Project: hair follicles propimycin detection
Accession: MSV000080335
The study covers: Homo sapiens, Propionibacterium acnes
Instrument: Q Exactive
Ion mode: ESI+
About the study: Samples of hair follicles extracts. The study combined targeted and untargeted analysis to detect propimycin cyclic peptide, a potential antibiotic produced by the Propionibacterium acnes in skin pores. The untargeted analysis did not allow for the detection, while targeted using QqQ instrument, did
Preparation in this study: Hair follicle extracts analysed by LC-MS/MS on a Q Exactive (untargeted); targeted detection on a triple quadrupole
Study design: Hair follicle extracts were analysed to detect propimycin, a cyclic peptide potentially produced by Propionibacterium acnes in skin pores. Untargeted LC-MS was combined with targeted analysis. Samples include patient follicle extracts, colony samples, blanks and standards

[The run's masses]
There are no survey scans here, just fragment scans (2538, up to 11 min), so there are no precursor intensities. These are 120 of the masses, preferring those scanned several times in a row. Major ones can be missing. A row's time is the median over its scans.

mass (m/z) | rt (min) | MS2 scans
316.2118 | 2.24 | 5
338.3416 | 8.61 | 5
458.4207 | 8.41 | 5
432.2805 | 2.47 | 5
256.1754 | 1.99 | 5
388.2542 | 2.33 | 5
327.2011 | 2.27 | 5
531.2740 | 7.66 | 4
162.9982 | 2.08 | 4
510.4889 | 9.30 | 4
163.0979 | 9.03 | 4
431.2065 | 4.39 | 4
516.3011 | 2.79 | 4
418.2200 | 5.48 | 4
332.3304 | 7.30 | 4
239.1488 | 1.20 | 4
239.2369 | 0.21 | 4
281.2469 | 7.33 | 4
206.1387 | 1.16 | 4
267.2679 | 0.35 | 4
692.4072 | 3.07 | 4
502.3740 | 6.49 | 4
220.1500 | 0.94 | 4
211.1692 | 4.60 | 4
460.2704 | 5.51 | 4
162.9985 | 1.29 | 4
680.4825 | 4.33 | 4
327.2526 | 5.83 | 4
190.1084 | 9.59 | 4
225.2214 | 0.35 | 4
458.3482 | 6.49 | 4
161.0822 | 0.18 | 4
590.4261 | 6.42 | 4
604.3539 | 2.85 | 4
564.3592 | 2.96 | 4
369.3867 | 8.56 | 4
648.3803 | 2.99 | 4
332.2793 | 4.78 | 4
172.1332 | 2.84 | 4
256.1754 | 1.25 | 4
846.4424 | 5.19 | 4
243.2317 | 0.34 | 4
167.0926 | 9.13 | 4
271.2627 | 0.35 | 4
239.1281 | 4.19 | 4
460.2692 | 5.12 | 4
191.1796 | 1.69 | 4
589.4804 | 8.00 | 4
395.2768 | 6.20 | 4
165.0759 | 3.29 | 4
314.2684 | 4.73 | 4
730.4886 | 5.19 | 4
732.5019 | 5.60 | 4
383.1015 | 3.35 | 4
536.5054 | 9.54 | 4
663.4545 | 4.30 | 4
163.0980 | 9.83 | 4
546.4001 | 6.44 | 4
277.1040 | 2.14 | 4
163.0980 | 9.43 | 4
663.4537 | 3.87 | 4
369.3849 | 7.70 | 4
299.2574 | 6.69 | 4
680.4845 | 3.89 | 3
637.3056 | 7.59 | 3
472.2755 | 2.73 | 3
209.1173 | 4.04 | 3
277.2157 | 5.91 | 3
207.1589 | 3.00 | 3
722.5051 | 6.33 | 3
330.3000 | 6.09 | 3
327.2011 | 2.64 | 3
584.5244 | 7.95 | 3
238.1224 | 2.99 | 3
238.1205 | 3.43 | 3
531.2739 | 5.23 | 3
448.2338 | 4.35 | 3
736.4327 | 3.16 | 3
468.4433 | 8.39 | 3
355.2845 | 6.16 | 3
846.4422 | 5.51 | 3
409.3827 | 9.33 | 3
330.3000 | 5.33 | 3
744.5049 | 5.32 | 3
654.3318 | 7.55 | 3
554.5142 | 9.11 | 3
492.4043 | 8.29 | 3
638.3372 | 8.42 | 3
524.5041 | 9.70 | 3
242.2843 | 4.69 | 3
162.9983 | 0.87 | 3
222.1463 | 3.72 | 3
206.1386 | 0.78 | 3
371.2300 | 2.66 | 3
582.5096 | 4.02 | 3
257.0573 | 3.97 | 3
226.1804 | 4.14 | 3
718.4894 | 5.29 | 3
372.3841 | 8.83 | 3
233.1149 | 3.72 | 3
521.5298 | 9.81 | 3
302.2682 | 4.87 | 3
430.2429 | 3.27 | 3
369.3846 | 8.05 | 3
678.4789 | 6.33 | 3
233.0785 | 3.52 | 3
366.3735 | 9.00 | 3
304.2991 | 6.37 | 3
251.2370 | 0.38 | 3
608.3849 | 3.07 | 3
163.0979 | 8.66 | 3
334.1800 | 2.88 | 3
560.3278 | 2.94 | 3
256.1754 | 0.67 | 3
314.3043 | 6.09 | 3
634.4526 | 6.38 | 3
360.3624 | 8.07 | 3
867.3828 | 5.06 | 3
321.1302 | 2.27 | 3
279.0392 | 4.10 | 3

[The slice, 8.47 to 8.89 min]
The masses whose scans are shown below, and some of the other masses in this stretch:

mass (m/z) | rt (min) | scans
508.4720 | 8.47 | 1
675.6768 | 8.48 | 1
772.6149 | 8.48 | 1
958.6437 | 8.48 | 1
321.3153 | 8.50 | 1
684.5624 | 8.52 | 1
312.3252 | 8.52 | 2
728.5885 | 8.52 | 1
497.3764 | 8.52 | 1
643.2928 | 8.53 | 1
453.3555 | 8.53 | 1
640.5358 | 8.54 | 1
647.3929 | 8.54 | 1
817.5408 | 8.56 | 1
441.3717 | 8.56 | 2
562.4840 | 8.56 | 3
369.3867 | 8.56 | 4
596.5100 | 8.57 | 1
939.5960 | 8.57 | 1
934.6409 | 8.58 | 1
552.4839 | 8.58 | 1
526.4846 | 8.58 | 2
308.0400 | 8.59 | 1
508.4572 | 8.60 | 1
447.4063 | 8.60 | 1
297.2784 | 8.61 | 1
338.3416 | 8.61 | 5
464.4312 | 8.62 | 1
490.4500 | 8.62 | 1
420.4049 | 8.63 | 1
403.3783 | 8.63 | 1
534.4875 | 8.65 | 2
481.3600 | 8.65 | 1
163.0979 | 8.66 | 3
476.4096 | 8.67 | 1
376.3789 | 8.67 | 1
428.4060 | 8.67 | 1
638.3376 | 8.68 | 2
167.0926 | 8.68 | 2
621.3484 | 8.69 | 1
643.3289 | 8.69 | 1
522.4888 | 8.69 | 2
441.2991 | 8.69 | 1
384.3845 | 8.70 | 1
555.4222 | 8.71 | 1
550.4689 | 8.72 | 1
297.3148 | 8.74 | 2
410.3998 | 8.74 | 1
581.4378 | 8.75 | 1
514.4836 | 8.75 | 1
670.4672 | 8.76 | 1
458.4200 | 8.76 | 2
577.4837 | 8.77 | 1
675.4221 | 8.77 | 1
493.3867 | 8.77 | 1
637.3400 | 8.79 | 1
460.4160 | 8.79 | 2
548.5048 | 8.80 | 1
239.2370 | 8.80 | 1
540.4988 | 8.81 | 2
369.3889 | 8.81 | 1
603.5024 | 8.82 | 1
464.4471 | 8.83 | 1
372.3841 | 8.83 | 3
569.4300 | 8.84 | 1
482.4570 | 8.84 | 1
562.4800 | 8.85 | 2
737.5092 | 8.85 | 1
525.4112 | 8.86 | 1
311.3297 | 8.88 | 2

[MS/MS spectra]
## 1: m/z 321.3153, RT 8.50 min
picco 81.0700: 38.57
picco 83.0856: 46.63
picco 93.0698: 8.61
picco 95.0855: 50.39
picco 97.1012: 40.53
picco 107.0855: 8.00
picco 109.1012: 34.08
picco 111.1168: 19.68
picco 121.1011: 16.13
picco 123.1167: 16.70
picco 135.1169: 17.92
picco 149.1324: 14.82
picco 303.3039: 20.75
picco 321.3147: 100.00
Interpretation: Ion formula C22H41O+; adduct and structure open. Confidence 1.00. Class: Fatty Acyls.
Peak assignments: 81.0700: C6H9+; 83.0856: C6H11+; 93.0698: C7H9+; 95.0855: C7H11+; 97.1012: C7H13+; 107.0855: C8H11+; 109.1012: C8H13+; 111.1168: C8H15+; 149.1324: C11H17+; 303.3039: C22H39+ (loss of H2O); 321.3147: C22H41O+ (precursor)

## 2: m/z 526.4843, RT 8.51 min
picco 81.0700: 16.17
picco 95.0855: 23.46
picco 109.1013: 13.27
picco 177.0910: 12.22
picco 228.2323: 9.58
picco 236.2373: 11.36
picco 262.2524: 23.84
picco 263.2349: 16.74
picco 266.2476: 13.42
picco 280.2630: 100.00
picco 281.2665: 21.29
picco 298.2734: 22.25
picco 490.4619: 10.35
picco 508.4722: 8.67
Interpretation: Ion formula C32H64NO4+; adduct and structure open. Confidence 0.99.
Peak assignments: 81.0700: C6H9+; 95.0855: C7H11+; 109.1013: C8H13+; 177.0910: C11H13O2+; 228.2323: C14H30NO+; 236.2373: C16H30N+; 262.2524: C18H32N+; 266.2476: C17H32NO+; 280.2630: C18H34NO+; 298.2734: C18H36NO2+; 490.4619: C32H60NO2+ (loss of 2 H2O); 508.4722: C32H62NO3+ (loss of H2O)

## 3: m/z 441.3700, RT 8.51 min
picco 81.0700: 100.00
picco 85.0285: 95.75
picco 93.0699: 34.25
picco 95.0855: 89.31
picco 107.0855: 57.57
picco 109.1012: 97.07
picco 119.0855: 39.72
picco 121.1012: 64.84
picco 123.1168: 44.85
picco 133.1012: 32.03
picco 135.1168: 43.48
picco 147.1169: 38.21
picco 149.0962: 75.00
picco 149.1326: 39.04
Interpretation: Tentative composition C30H49O2+. A better scan would help confirm this. Confidence 0.80.
Ranked candidates for C30H48O2 [M+H]+: allobetulone, CC1(C)CCC23CCC4(C)C(CCC5C6(C)CCC(=O)C(C)(C)C6CCC54C)C2C1OC3 0.06; Canophyllal, CC1C(=O)CCC2C1(C)CCC1C2(C)CCC2(C)C3CC(C)(C)CCC3(C=O)CCC12C 0.04; none of these 0.90
Peak assignments: 81.0700: C6H9+; 85.0285: C4H5O2+; 93.0699: C7H9+; 95.0855: C7H11+; 107.0855: C8H11+; 109.1012: C8H13+; 119.0855: C9H11+; 133.1012: C10H13+; 147.1169: C11H15+; 149.0962: C10H13O+; 149.1326: C11H17+

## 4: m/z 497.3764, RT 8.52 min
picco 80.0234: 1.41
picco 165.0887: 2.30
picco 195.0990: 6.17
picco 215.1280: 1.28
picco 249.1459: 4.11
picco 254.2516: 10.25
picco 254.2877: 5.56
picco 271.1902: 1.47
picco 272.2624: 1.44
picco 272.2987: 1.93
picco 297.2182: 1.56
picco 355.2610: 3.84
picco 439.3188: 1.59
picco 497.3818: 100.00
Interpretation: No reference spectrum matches. No confident formula. By mass alone: 80.0234 C3H2N3+.

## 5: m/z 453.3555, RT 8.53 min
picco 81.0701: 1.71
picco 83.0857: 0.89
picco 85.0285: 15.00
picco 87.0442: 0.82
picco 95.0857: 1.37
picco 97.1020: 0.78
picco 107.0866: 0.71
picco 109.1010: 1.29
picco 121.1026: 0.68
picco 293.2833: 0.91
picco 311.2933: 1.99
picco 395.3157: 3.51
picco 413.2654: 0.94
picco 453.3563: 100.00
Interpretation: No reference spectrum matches. Ranked ion formulas (unconfirmed): C27H49O5+, score 0.43. By mass alone: 109.1010 C8H13+, 97.1020 C7H13+, 95.0857 C7H11+, 87.0442 C4H7O2+, 85.0285 C4H5O2+, 83.0857 C6H11+, 81.0701 C6H9+.

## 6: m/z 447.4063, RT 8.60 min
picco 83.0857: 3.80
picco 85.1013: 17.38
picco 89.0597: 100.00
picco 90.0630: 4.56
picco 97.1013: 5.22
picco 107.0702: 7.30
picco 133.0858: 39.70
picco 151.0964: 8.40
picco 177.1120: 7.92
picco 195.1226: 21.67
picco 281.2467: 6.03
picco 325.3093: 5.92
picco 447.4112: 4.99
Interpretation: Ion C26H55O5+, likely [M+H]+ of C26H54O5; structure open. Confidence 0.94.
Ranked candidates for C26H54O5 [M+H]+: 2-[2-[2-(2-octadecoxyethoxy)ethoxy]ethoxy]ethanol, CCCCCCCCCCCCCCCCCCOCCOCCOCCOCCO 0.49; none of these 0.51
Peak assignments: 85.1013: C6H13+; 97.1013: C7H13+; 107.0702: C4H11O3+; 151.0964: C6H15O4+; 195.1226: C8H19O5+

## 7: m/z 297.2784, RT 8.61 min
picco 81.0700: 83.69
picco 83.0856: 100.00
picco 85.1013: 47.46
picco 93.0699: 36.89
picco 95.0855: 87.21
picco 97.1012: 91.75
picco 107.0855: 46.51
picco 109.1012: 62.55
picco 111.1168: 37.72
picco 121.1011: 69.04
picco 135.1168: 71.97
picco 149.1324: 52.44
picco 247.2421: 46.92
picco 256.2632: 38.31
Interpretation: Ion formula C19H37O2+; adduct and structure open. Confidence 1.00. Class: Fatty Acyls.
Peak assignments: 81.0700: C6H9+; 83.0856: C6H11+; 85.1013: C6H13+; 93.0699: C7H9+; 95.0855: C7H11+; 97.1012: C7H13+; 107.0855: C8H11+; 109.1012: C8H13+; 111.1168: C8H15+; 149.1324: C11H17+; 247.2421: C18H31+

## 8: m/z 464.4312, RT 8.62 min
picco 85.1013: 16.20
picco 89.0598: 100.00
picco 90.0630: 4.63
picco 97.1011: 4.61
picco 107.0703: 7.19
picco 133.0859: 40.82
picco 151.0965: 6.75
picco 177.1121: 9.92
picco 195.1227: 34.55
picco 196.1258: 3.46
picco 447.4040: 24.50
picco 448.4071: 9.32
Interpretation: Comes out with scan 6, and the two masses fit one molecule, C26H54O5, as [M+H]+ there and [M+NH4]+ here. Tentatively 2-[2-[2-(2-octadecoxyethoxy)ethoxy]ethoxy]ethanol, CCCCCCCCCCCCCCCCCCOCCOCCOCCOCCO or a related isomer (C26H54O5, [M+NH4]+). Confidence 0.69. Class: Organooxygen compounds.
Peak assignments: 85.1013: C6H13+; 97.1011: C7H13+; 107.0703: C4H11O3+; 151.0965: C6H15O4+; 195.1227: C8H19O5+; 447.4040: C26H55O5+ (loss of NH3)

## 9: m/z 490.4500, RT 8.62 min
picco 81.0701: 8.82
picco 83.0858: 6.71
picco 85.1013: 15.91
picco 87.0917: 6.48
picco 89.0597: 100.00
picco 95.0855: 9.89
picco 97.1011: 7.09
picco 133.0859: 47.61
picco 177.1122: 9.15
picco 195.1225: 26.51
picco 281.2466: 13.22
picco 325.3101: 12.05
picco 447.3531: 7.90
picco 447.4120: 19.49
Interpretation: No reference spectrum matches. No confident formula. By mass alone: 97.1011 C7H13+, 95.0855 C7H11+, 89.0597 C4H9O2+, 87.0917 C4H11N2+, 85.1013 C6H13+, 83.0858 C6H11+, 81.0701 C6H9+.

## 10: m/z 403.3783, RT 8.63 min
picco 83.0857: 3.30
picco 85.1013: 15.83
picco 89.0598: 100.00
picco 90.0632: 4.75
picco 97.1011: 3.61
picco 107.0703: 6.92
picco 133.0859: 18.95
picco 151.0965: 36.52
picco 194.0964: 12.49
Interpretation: Tentatively 2-[2-(2-octadecoxyethoxy)ethoxy]ethanol, CCCCCCCCCCCCCCCCCCOCCOCCOCCO or a related isomer (C24H50O4, [M+H]+). Confidence 0.58. Class: Organooxygen compounds.
Peak assignments: 85.1013: C6H13+; 107.0703: C4H11O3+; 151.0965: C6H15O4+

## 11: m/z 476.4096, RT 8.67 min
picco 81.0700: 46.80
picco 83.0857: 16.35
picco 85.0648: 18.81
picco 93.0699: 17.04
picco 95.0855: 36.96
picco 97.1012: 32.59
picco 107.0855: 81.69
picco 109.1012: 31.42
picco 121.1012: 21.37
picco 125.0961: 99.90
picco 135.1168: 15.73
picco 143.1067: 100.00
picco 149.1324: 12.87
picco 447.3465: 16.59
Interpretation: Ion C30H54NO3+, likely [M+NH4]+ of C30H50O3; structure open. Confidence 0.96.
Peak assignments: 81.0700: C6H9+; 83.0857: C6H11+; 85.0648: C5H9O+; 93.0699: C7H9+; 95.0855: C7H11+; 97.1012: C7H13+; 107.0855: C8H11+; 109.1012: C8H13+; 125.0961: C8H13O+; 143.1067: C8H15O2+; 149.1324: C11H17+

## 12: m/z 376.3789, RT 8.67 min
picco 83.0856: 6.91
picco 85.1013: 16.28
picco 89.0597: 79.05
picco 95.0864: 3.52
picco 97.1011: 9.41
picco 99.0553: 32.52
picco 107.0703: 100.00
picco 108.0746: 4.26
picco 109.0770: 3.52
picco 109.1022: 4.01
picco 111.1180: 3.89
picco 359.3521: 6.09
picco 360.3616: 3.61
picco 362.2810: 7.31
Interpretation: Ion C22H50NO3+, likely [M+NH4]+ of C22H46O3; structure open. Confidence 0.90.
Ranked candidates for C22H46O3 [M+NH4]+: 2-(2-octadecoxyethoxy)ethanol, CCCCCCCCCCCCCCCCCCOCCOCCO 0.42; 2-[2-(16-methylheptadecoxy)ethoxy]ethanol, CC(C)CCCCCCCCCCCCCCCOCCOCCO 0.16; none of these 0.42
Peak assignments: 83.0856: C6H11+; 85.1013: C6H13+; 97.1011: C7H13+; 107.0703: C4H11O3+; 359.3521: C22H47O3+ (loss of NH3)

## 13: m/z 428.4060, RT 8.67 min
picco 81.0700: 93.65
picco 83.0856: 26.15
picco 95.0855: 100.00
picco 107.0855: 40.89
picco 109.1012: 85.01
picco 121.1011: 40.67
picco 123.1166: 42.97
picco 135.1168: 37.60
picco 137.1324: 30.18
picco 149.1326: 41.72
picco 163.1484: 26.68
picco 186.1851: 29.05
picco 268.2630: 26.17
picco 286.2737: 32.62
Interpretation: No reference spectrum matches. No confident formula. By mass alone: 163.1484 C12H19+, 149.1326 C11H17+, 137.1324 C10H17+, 109.1012 C8H13+, 107.0855 C8H11+, 95.0855 C7H11+, 83.0856 C6H11+, 81.0700 C6H9+.

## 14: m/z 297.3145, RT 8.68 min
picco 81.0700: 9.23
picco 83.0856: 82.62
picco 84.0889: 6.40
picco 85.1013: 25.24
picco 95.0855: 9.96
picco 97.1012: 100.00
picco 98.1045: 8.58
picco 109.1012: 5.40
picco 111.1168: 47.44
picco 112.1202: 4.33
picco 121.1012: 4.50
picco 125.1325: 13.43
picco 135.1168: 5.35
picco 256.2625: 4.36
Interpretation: Tentative composition C20H41O+. Confidence 0.78.
Peak assignments: 81.0700: C6H9+; 83.0856: C6H11+; 85.1013: C6H13+; 95.0855: C7H11+; 97.1012: C7H13+; 109.1012: C8H13+; 111.1168: C8H15+; 125.1325: C9H17+

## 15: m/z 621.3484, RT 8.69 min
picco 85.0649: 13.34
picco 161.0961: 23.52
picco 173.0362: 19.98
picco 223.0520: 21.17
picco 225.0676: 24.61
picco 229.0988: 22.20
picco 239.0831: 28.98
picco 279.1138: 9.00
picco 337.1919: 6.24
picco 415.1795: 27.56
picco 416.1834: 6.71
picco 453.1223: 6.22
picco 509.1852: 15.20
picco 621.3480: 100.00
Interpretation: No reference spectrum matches. No confident formula. By mass alone: 85.0649 C5H9O+.

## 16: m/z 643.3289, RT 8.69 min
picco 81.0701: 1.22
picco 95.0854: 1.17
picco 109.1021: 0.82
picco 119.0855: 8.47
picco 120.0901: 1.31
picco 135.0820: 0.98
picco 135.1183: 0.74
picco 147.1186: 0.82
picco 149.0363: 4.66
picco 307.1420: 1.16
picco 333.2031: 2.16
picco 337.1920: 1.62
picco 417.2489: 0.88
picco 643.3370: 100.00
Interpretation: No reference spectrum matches. No confident formula. By mass alone: 119.0855 C9H11+, 95.0854 C7H11+, 81.0701 C6H9+.

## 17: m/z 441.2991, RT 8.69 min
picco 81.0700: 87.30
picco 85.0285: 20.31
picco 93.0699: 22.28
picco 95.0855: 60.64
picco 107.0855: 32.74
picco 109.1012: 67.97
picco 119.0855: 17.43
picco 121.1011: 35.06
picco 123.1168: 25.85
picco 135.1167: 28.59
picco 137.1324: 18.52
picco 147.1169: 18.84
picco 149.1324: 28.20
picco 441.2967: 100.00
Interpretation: Tentative composition C26H42NaO4+. Another ion of the same compound would help confirm this. Confidence 0.71.
Peak assignments: 81.0700: C6H9+; 85.0285: C4H5O2+; 93.0699: C7H9+; 95.0855: C7H11+; 107.0855: C8H11+; 109.1012: C8H13+; 119.0855: C9H11+; 137.1324: C10H17+; 147.1169: C11H15+; 149.1324: C11H17+; 441.2967: C26H42NaO4+ (precursor)

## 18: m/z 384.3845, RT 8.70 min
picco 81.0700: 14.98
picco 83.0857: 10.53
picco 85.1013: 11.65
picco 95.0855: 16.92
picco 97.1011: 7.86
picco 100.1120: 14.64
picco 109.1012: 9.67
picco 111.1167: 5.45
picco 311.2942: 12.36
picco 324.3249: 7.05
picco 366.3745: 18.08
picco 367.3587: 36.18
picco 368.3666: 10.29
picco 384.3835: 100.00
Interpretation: Ion C24H50NO2+, likely [M+H]+ of C24H49NO2; structure open. Confidence 0.94.
Ranked candidates for C24H49NO2 [M+H]+: NAE 22:0, CCCCCCCCCCCCCCCCCCCCCC(=O)NCCO 0.25; none of these 0.75
Peak assignments: 81.0700: C6H9+; 83.0857: C6H11+; 85.1013: C6H13+; 95.0855: C7H11+; 97.1011: C7H13+; 100.1120: C6H14N+; 109.1012: C8H13+; 111.1167: C8H15+; 311.2942: C20H39O2+ (loss of C4H11N); 324.3249: C21H42NO+ (loss of C3H8O); 366.3745: C24H48NO+ (loss of H2O); 367.3587: C24H47O2+ (loss of NH3); 384.3835: C24H50NO2+ (precursor)

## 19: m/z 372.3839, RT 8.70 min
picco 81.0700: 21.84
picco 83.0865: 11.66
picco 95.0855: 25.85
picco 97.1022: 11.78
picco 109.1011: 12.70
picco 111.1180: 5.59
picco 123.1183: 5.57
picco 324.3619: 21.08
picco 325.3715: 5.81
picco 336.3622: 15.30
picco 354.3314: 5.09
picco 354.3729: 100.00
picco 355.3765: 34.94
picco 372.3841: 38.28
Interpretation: Ion C23H50NO2+, likely [M+H]+ of C23H49NO2; structure open. Confidence 0.97.
Peak assignments: 81.0700: C6H9+; 95.0855: C7H11+; 109.1011: C8H13+; 324.3619: C22H46N+ (loss of CH4O2); 336.3622: C23H46N+ (loss of 2 H2O); 354.3729: C23H48NO+ (loss of H2O); 372.3841: C23H50NO2+ (precursor)

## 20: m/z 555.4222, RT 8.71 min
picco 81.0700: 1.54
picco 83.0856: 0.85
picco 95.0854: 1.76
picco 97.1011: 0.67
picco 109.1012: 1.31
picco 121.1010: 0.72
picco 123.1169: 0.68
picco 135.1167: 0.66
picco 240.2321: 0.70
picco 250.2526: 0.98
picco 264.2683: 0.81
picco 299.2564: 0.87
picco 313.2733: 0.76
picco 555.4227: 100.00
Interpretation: Ion C30H60NaO7+, likely [M+Na]+ of C30H60O7; structure open. Confidence 0.92.
Peak assignments: 81.0700: C6H9+; 83.0856: C6H11+; 95.0854: C7H11+; 97.1011: C7H13+; 109.1012: C8H13+; 299.2564: C18H35O3+; 313.2733: C19H37O3+; 555.4227: C30H60NaO7+ (precursor)

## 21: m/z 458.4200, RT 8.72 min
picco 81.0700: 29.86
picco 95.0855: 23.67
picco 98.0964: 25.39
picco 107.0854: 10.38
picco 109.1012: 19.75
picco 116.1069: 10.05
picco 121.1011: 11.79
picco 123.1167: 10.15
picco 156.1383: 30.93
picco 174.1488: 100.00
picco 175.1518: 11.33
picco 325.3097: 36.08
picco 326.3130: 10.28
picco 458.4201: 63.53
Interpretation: Tentative composition C27H56NO4+. Confidence 0.51.
Peak assignments: 81.0700: C6H9+; 95.0855: C7H11+; 98.0964: C6H12N+; 107.0854: C8H11+; 109.1012: C8H13+; 116.1069: C6H14NO+; 156.1383: C9H18NO+; 174.1488: C9H20NO2+; 325.3097: C21H41O2+; 458.4201: C27H56NO4+ (precursor)

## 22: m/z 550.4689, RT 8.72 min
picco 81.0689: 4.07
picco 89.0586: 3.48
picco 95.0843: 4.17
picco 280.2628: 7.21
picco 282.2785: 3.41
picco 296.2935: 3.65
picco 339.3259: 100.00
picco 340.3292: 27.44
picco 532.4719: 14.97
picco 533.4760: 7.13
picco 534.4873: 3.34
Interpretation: Comes out with scan 20, and together they fit one molecule, C30H60O7, as [M+Na]+ there and [M+NH4]+ here. That would make the ion C30H64NO7+.

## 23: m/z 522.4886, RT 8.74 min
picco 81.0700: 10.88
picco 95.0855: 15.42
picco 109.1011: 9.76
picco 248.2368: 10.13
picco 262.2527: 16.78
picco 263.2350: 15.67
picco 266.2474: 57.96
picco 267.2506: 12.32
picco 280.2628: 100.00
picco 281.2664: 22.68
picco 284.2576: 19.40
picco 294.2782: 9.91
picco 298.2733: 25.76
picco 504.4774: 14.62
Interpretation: Ion formula C33H64NO3+; adduct and structure open. Confidence 0.96.
Peak assignments: 81.0700: C6H9+; 95.0855: C7H11+; 109.1011: C8H13+; 248.2368: C17H30N+; 262.2527: C18H32N+; 266.2474: C17H32NO+; 280.2628: C18H34NO+; 284.2576: C17H34NO2+; 294.2782: C19H36NO+; 298.2733: C18H36NO2+; 504.4774: C33H62NO2+ (loss of H2O)

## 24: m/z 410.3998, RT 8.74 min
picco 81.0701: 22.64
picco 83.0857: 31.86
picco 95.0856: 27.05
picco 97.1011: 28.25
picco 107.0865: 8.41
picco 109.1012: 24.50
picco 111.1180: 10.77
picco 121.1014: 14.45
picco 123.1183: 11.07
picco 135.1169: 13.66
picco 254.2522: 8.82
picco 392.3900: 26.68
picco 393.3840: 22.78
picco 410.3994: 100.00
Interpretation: Tentative composition C26H52NO2+. Confidence 0.70.
Peak assignments: 81.0701: C6H9+; 83.0857: C6H11+; 95.0856: C7H11+; 97.1011: C7H13+; 109.1012: C8H13+; 392.3900: C26H50NO+ (loss of H2O); 410.3994: C26H52NO2+ (precursor)

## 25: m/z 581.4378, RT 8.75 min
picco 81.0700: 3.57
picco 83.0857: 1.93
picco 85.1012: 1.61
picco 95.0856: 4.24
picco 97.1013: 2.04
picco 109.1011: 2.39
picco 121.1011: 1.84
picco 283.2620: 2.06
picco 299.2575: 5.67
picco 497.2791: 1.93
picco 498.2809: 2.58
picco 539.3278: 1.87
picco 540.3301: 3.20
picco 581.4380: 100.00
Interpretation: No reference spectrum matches. Ranked ion formulas (unconfirmed): C34H61O7+, score 0.09. By mass alone: 109.1011 C8H13+, 97.1013 C7H13+, 95.0856 C7H11+, 85.1012 C6H13+, 83.0857 C6H11+, 81.0700 C6H9+.

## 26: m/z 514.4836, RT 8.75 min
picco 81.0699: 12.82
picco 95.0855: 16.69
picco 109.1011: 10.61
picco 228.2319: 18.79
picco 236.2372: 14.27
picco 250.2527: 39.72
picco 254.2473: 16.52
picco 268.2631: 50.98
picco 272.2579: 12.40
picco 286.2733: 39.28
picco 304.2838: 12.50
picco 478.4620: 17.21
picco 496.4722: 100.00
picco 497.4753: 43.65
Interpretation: Ion C31H64NO4+, likely [M+H]+ of C31H63NO4; structure open. Confidence 1.00.
Peak assignments: 81.0699: C6H9+; 95.0855: C7H11+; 109.1011: C8H13+; 228.2319: C14H30NO+; 236.2372: C16H30N+; 250.2527: C17H32N+; 254.2473: C16H32NO+; 268.2631: C17H34NO+; 272.2579: C16H34NO2+; 286.2733: C17H36NO2+; 304.2838: C17H38NO3+; 478.4620: C31H60NO2+ (loss of 2 H2O); 496.4722: C31H62NO3+ (loss of H2O)

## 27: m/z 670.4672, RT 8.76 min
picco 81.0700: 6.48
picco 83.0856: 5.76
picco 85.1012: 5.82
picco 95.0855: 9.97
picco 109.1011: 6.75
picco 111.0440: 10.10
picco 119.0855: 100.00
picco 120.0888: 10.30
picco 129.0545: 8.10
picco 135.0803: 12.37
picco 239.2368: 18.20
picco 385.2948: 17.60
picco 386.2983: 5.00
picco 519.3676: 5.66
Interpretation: Ion C40H64NO7+, likely [M+NH4]+ of C40H60O7; structure open. Confidence 0.78.
Peak assignments: 81.0700: C6H9+; 83.0856: C6H11+; 85.1012: C6H13+; 95.0855: C7H11+; 109.1011: C8H13+; 111.0440: C6H7O2+; 119.0855: C9H11+; 129.0545: C6H9O3+; 135.0803: C9H11O+; 239.2368: C16H31O+; 385.2948: C22H41O5+; 519.3676: C31H51O6+

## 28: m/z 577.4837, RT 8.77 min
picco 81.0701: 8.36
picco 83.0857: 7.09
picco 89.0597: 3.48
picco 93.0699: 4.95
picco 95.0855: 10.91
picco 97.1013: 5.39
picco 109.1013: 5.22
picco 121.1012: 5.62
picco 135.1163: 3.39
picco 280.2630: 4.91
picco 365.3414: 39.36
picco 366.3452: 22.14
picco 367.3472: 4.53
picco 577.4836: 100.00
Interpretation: Tentative composition C36H65O5+. Confidence 0.59.
Peak assignments: 81.0701: C6H9+; 83.0857: C6H11+; 93.0699: C7H9+; 95.0855: C7H11+; 97.1013: C7H13+; 109.1013: C8H13+; 365.3414: C24H45O2+; 577.4836: C36H65O5+ (precursor)

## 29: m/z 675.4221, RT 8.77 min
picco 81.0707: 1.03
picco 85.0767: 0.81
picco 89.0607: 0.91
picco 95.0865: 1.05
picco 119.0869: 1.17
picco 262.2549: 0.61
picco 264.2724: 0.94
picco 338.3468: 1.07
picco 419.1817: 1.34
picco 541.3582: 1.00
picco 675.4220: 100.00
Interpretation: Appears at about the same time as scan 27, and the two masses fit one molecule, C40H60O7, as [M+NH4]+ there and [M+Na]+ here. The ion is then C40H60NaO7+.

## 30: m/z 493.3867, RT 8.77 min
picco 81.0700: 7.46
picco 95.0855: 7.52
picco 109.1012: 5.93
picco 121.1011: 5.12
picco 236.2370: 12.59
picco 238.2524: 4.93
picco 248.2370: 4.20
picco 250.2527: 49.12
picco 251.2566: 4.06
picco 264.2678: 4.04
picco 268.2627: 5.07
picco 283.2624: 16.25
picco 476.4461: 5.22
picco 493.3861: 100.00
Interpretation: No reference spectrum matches. No confident formula. By mass alone: 109.1012 C8H13+, 95.0855 C7H11+, 81.0700 C6H9+.

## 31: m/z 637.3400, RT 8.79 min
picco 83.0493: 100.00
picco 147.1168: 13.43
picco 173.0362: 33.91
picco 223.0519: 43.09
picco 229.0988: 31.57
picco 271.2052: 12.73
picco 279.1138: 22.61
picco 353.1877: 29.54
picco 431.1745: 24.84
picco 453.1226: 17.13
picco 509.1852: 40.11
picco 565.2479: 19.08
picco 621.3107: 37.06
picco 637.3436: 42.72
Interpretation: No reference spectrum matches. Ranked ion formulas (unconfirmed): C34H55O7P2+, score 0.25. By mass alone: 147.1168 C11H15+, 83.0493 C5H7O+.

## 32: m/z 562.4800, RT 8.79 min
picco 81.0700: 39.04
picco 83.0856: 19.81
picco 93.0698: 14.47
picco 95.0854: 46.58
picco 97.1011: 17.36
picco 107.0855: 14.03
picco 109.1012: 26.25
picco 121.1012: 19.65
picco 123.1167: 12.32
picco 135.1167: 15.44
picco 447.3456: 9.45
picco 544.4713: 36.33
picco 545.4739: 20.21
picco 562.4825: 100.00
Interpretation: Tentative composition C35H64NO4+. A better scan would help confirm this. Confidence 0.82.
Peak assignments: 81.0700: C6H9+; 83.0856: C6H11+; 93.0698: C7H9+; 95.0854: C7H11+; 97.1011: C7H13+; 107.0855: C8H11+; 109.1012: C8H13+; 447.3456: C28H47O4+; 544.4713: C35H62NO3+ (loss of H2O); 562.4825: C35H64NO4+ (precursor)

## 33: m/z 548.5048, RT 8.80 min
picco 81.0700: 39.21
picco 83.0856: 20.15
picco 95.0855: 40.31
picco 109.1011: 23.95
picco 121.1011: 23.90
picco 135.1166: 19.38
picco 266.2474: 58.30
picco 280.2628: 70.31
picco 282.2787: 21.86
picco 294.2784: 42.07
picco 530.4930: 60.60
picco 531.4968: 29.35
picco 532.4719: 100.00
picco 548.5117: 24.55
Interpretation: C35H66NO3+ fits the precursor's mass; [M+H]+ of C35H65NO3. Structure not assigned.
Peak assignments: 81.0700: C6H9+; 83.0856: C6H11+; 95.0855: C7H11+; 109.1011: C8H13+; 266.2474: C17H32NO+; 280.2628: C18H34NO+; 282.2787: C18H36NO+; 294.2784: C19H36NO+; 530.4930: C35H64NO2+ (loss of H2O); 532.4719: C34H62NO3+ (loss of CH4)

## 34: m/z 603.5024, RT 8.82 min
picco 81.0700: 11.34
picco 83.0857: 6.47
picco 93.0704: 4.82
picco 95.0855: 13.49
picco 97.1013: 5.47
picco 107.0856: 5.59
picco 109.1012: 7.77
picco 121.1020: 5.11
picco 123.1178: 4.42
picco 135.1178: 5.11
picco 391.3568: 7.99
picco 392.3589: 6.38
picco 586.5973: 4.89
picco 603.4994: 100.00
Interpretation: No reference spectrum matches. No confident formula. By mass alone: 109.1012 C8H13+, 107.0856 C8H11+, 97.1013 C7H13+, 95.0855 C7H11+, 93.0704 C7H9+, 83.0857 C6H11+, 81.0700 C6H9+.

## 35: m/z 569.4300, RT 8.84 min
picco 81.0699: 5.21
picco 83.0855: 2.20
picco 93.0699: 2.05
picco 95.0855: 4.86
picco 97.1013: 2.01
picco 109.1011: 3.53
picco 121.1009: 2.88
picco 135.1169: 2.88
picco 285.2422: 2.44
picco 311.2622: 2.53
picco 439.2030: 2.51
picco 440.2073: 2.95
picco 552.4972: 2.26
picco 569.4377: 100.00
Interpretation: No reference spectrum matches. Ranked ion formulas (unconfirmed): C35H57N2O4+, score 0.13. By mass alone: 109.1011 C8H13+, 97.1013 C7H13+, 95.0855 C7H11+, 93.0699 C7H9+, 83.0855 C6H11+, 81.0699 C6H9+.

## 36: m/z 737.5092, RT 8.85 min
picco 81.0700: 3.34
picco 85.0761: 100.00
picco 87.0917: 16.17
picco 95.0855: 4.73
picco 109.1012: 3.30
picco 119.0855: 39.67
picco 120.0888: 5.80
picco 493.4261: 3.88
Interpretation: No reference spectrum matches. No confident formula. By mass alone: 119.0855 C9H11+, 87.0917 C4H11N2+, 85.0761 C4H9N2+.

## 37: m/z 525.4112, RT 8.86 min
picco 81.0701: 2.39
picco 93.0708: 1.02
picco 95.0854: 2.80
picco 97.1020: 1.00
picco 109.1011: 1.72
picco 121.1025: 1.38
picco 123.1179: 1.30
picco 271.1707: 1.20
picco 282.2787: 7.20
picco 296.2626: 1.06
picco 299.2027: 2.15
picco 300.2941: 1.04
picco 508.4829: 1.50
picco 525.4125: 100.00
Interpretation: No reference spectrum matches. No confident formula. By mass alone: 109.1011 C8H13+, 97.1020 C7H13+, 95.0854 C7H11+, 93.0708 C7H9+, 81.0701 C6H9+.

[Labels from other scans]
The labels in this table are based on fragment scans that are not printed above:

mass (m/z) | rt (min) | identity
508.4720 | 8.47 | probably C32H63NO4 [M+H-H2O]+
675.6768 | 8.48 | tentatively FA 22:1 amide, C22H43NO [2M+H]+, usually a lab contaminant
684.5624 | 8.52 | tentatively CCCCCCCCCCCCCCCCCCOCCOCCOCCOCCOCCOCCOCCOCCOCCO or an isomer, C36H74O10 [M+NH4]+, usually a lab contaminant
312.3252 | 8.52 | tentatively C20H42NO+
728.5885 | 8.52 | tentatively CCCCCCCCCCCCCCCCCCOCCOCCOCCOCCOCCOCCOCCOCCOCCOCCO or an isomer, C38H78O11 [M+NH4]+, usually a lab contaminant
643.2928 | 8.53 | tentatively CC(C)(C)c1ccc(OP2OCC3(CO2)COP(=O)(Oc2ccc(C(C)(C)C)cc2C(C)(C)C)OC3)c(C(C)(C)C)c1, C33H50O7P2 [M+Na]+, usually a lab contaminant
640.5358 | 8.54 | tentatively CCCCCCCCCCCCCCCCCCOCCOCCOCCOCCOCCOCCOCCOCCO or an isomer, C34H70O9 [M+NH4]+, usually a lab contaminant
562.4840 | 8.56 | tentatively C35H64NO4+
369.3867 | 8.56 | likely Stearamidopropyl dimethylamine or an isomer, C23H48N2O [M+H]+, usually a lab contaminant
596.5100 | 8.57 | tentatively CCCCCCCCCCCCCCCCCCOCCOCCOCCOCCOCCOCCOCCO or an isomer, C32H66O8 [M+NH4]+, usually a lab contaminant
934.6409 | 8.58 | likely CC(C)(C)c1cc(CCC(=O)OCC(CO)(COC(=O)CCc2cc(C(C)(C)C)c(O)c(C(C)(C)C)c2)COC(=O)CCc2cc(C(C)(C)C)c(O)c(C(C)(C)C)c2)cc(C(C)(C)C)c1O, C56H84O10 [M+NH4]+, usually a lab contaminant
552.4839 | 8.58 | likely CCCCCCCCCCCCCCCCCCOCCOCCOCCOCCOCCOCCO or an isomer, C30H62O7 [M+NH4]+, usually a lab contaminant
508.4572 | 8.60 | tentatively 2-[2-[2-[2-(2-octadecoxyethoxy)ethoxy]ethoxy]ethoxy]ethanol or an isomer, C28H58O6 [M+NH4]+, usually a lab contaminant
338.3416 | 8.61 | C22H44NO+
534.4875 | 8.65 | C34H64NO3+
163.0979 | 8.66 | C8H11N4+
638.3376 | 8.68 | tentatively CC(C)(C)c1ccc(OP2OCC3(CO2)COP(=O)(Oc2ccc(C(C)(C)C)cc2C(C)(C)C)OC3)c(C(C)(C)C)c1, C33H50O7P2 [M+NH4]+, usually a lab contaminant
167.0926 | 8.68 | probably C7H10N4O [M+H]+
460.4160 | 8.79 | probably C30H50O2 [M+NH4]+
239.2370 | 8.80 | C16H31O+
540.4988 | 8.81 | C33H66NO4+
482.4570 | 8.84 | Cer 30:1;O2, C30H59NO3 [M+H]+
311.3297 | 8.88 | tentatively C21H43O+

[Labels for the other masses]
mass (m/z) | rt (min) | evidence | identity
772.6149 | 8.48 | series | likely a PEG-type polymer or detergent, one of a series with steps of C2H4O
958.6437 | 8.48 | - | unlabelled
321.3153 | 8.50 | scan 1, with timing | probably [M+H-NH3]+ of the molecule that gives 675.6768 (tentatively FA 22:1 amide), usually a lab contaminant
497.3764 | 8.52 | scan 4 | unlabelled
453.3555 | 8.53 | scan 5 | unlabelled
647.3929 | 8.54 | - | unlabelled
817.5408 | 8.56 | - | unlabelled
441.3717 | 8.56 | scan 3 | tentatively C30H49O2+
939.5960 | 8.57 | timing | probably [M+Na]+ of the molecule that gives 934.6409 (C56H84O10), usually a lab contaminant
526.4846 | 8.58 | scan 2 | C32H64NO4+
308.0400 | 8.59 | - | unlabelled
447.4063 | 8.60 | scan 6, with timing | probably [M+H]+ of the molecule that gives 464.4312 (C26H54O5), usually a lab contaminant
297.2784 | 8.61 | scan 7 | C19H37O2+
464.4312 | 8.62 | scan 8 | tentatively 2-[2-[2-(2-octadecoxyethoxy)ethoxy]ethoxy]ethanol or an isomer, C26H54O5 [M+NH4]+, usually a lab contaminant
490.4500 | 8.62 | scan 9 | unlabelled
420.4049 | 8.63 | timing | probably [M+NH4]+ of the molecule that gives 403.3783 (tentatively 2-[2-(2-octadecoxyethoxy)ethoxy]ethanol or an isomer), usually a lab contaminant
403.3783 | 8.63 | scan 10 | tentatively 2-[2-(2-octadecoxyethoxy)ethoxy]ethanol or an isomer, C24H50O4 [M+H]+, usually a lab contaminant
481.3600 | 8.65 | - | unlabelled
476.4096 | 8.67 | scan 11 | probably C30H50O3 [M+NH4]+
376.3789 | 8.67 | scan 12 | probably C22H46O3 [M+NH4]+, in a PEG-type series, so probably a contaminant
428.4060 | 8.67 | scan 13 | unlabelled
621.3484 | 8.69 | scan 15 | unlabelled
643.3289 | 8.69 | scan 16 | unlabelled
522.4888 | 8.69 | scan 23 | C33H64NO3+
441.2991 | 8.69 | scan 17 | tentatively C26H42NaO4+
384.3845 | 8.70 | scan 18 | probably C24H49NO2 [M+H]+
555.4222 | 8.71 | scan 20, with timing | probably [M+Na]+ of the molecule that gives 550.4689 (C30H60O7)
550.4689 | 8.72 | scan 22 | probably C30H60O7 [M+NH4]+ (the spectrum may be mixed)
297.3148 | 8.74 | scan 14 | tentatively C20H41O+
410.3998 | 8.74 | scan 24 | tentatively C26H52NO2+
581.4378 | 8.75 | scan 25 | unlabelled
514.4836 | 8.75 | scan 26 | probably C31H63NO4 [M+H]+
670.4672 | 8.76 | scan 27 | probably C40H60O7 [M+NH4]+
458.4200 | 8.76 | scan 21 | tentatively C27H56NO4+
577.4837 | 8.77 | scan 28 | tentatively C36H65O5+
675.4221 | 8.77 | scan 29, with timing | probably [M+Na]+ of the molecule that gives 670.4672 (C40H60O7)
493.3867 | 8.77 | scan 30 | unlabelled
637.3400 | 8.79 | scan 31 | unlabelled
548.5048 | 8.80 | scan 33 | probably C35H65NO3 [M+H]+
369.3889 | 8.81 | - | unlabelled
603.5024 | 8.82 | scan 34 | unlabelled
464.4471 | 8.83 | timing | probably [M+H-H2O]+ of the molecule that gives 482.4570 (Cer 30:1;O2)
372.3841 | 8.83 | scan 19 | probably C23H49NO2 [M+H]+
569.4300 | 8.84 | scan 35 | unlabelled
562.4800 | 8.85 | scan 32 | tentatively C35H64NO4+
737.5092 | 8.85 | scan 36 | unlabelled
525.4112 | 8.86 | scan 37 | unlabelled

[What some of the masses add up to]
- At 8.48 min, 2 masses probably come from one molecule, tentatively FA 22:1 amide (C22H43NO), usually a lab contaminant: 675.6768 [2M+H]+ and 321.3153 [M+H-NH3]+.
- At 8.58 min, 2 masses probably come from one molecule, likely CC(C)(C)c1cc(CCC(=O)OCC(CO)(COC(=O)CCc2cc(C(C)(C)C)c(O)c(C(C)(C)C)c2)COC(=O)CCc2cc(C(C)(C)C)c(O)c(C(C)(C)C)c2)cc(C(C)(C)C)c1O (C56H84O10), usually a lab contaminant: 934.6409 [M+NH4]+ and 939.5960 [M+Na]+.
- At 8.62 min, 2 masses probably come from one molecule, tentatively 2-[2-[2-(2-octadecoxyethoxy)ethoxy]ethoxy]ethanol or an isomer (C26H54O5), usually a lab contaminant: 464.4312 [M+NH4]+ and 447.4063 [M+H]+.
- At 8.63 min, 2 masses probably come from one molecule, tentatively 2-[2-(2-octadecoxyethoxy)ethoxy]ethanol or an isomer (C24H50O4), usually a lab contaminant: 403.3783 [M+H]+ and 420.4049 [M+NH4]+.
- At 8.72 min, 2 masses probably come from one molecule, C30H60O7: 550.4689 [M+NH4]+ and 555.4222 [M+Na]+.
- At 8.76 min, 2 masses probably come from one molecule, C40H60O7: 670.4672 [M+NH4]+ and 675.4221 [M+Na]+.
- At 8.84 min, 2 masses probably come from one molecule, Cer 30:1;O2 (C30H59NO3): 482.4570 [M+H]+ and 464.4471 [M+H-H2O]+.